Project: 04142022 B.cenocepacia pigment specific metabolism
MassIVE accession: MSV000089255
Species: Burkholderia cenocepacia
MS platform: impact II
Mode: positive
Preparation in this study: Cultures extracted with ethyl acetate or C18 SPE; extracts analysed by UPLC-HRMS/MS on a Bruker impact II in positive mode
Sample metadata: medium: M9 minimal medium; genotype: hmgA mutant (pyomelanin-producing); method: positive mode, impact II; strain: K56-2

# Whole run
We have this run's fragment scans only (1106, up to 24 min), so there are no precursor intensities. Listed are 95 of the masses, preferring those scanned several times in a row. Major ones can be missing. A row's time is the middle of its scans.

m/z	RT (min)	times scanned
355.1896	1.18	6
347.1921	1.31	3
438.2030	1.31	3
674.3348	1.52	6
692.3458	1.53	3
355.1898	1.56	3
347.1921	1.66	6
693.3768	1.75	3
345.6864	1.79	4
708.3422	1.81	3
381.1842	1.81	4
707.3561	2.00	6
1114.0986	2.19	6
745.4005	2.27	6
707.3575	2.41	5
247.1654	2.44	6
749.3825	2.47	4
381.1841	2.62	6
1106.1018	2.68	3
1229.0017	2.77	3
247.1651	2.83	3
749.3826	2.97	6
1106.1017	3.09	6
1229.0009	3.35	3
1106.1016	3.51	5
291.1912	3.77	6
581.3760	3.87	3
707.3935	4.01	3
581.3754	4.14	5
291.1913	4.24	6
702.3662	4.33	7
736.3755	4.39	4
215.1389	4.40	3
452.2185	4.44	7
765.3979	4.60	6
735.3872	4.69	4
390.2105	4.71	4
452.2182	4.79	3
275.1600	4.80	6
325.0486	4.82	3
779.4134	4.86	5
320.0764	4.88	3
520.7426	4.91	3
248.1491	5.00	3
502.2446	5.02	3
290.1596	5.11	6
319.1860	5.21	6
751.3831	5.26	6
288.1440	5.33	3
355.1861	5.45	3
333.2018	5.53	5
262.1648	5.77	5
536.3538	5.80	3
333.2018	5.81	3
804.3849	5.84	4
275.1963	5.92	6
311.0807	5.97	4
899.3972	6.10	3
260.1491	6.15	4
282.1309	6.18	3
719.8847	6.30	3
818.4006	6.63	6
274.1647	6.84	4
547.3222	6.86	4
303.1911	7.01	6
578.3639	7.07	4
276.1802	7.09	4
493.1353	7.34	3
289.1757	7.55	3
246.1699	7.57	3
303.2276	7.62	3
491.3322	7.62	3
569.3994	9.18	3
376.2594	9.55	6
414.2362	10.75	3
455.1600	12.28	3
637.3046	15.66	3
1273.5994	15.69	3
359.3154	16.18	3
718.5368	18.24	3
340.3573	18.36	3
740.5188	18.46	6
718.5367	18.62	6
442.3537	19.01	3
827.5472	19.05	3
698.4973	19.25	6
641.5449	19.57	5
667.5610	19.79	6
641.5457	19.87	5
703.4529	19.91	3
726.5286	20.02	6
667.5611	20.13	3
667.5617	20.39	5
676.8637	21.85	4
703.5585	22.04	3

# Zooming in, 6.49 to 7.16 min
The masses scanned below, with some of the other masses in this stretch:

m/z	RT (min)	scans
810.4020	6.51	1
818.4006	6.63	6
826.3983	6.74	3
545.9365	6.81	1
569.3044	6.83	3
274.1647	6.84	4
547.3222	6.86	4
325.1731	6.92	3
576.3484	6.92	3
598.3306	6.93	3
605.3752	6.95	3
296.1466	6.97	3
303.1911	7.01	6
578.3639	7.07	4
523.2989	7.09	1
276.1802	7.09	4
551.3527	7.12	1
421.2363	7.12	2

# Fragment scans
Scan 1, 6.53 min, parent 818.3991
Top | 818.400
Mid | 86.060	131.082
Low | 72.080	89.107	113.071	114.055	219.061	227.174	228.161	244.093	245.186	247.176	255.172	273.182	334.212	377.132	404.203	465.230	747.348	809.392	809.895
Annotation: Fragments with one fitting formula: 114.055 C5H8NO2+, 113.071 C5H9N2O+, 89.107 C4H13N2+, 86.060 C4H8NO+, 72.080 C4H10N+.

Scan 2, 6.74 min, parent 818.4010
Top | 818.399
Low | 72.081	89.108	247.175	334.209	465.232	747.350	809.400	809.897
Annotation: Fragments with one fitting formula: 89.108 C4H13N2+, 72.081 C4H10N+.

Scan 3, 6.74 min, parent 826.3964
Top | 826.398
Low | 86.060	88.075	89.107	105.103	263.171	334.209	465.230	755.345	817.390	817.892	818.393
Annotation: Fragments with one fitting formula: 105.103 C4H13N2O+, 89.107 C4H13N2+, 88.075 C4H10NO+, 86.060 C4H8NO+.

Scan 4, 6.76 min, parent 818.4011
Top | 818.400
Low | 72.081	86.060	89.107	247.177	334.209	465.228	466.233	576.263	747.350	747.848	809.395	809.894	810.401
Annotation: Fragments with one fitting formula: 89.107 C4H13N2+, 86.060 C4H8NO+, 72.081 C4H10N+.

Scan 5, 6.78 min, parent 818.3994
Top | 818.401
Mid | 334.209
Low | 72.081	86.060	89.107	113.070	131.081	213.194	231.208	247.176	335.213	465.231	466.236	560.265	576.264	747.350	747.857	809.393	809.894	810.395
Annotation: Fragments with one fitting formula: 89.107 C4H13N2+, 86.060 C4H8NO+, 72.081 C4H10N+.

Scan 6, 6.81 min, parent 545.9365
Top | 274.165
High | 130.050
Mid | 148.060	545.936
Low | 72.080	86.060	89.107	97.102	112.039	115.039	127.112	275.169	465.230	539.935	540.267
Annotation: Fragments with one fitting formula: 130.050 C5H8NO3+, 112.039 C5H6NO2+.

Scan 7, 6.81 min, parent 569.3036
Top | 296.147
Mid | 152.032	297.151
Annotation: Tentative composition C26H46N2NaO10+. Another ion of the same compound would help confirm this.
Peaks: 152.032 = C5H7NNaO3+

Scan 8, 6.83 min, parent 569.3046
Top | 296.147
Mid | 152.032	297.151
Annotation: Tentative composition C26H46N2NaO10+. Another ion of the same compound would help confirm this.
Peaks: 152.032 = C5H7NNaO3+

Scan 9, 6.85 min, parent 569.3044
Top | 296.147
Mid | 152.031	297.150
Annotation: Tentative composition C26H46N2NaO10+. Another ion of the same compound would help confirm this.
Peaks: 152.031 = C5H7NNaO3+

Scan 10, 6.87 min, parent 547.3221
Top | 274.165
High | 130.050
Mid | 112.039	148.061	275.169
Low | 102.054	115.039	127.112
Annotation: Tentative composition C26H47N2O10+.
Peaks: 112.039 = C5H6NO2+; 115.039 = C5H7O3+; 127.112 = C8H15O+; 130.050 = C5H8NO3+; 148.061 = C5H10NO4+; 274.165 = C13H24NO5+

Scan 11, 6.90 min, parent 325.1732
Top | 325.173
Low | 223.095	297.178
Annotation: C14H26N2NaO5+; most likely C14H26N2O5 as [M+Na]+. No structure assigned. Another ion of the same compound would help confirm this.
Peaks: 297.178 = C13H26N2NaO4+ (CO lost); 325.173 = C14H26N2NaO5+ precursor

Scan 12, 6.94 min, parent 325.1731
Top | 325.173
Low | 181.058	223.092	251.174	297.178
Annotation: Tentative composition C14H26N2NaO5+.
Peaks: 181.058 = C6H10N2NaO3+; 223.092 = C10H16NaO4+; 297.178 = C13H26N2NaO4+ (CO lost); 325.173 = C14H26N2NaO5+ precursor

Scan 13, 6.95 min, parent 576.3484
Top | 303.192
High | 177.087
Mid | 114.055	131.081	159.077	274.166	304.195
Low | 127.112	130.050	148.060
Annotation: Fragments with one fitting formula: 130.050 C5H8NO3+, 114.055 C5H8NO2+.

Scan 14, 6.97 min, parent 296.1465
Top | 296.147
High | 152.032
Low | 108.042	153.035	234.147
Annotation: Tentative composition C13H23NNaO5+. This scan alone may not settle the call.
Peaks: 108.042 = C4H7NNaO+; 152.032 = C5H7NNaO3+; 234.147 = C12H21NNaO2+ (CH2O3 lost); 296.147 = C13H23NNaO5+ precursor

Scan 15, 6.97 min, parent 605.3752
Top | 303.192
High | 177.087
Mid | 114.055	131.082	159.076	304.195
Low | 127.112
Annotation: Elutes with scan 11, and the two masses fit one molecule, C14H26N2O5, as [M+Na]+ there and [2M+H]+ here. So this ion is probably C28H53N4O10+.
Peaks: 114.055 = C5H8NO2+; 127.112 = C8H15O+; 159.076 = C6H11N2O3+; 177.087 = C6H13N2O4+; 303.192 = C14H27N2O5+

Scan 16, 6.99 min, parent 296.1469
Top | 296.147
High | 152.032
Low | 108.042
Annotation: Ion formula C13H23NNaO5+; adduct and structure open.
Peaks: 108.042 = C4H7NNaO+; 152.032 = C5H7NNaO3+; 296.147 = C13H23NNaO5+ precursor

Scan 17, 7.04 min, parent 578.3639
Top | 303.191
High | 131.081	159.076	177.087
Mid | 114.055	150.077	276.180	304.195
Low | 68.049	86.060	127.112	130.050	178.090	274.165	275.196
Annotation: Fragments with one fitting formula: 130.050 C5H8NO3+, 114.055 C5H8NO2+.

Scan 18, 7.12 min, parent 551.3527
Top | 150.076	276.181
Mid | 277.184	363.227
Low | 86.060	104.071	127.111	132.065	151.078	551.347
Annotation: The ion at 276.181 would be the monomer if this is a proton-bound dimer. Fragments with one fitting formula: 132.065 C5H10NO3+, 104.071 C4H10NO2+. Ranked ion formulas (unconfirmed): C26H51N2O10+, score 0.10.

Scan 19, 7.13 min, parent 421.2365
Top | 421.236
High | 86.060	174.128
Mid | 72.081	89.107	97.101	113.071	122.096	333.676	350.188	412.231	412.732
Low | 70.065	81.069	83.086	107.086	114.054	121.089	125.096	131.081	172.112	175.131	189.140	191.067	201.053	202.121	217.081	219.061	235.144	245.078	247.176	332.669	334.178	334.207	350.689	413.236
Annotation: Fragments with one fitting formula: 174.128 C12H16N+, 172.112 C12H14N+, 122.096 C8H12N+, 114.054 C5H8NO2+, 113.071 C5H9N2O+, 107.086 C8H11+, 97.101 C7H13+, 89.107 C4H13N2+, 86.060 C4H8NO+, 83.086 C6H11+, 72.081 C4H10N+, 70.065 C4H8N+.

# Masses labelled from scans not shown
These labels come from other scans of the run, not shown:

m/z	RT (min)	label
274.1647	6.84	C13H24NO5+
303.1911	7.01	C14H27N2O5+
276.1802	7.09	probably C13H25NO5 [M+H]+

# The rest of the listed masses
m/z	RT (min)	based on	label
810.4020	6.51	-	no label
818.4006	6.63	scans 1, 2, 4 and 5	no label
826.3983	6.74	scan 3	no label
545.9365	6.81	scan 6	no label
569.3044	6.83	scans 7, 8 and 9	tentatively C26H46N2NaO10+
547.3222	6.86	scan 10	tentatively C26H47N2O10+
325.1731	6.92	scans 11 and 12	probably C14H26N2O5 [M+Na]+
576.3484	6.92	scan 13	no label
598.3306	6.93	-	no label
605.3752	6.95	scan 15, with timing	probably [2M+H]+ of the molecule that gives 325.1731 (C14H26N2O5)
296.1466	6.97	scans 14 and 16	tentatively C13H23NNaO5+
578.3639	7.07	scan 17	no label
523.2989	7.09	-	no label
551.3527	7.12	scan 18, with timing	probably [2M+H]+ of the molecule that gives 276.1802 (C13H25NO5)
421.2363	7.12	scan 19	no label

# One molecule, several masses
- At 6.92 min, 2 masses probably come from one molecule, C14H26N2O5: 325.1731 [M+Na]+ and 605.3752 [2M+H]+.
- At 7.09 min, 2 masses probably come from one molecule, C13H25NO5: 276.1802 [M+H]+ and 551.3527 [2M+H]+.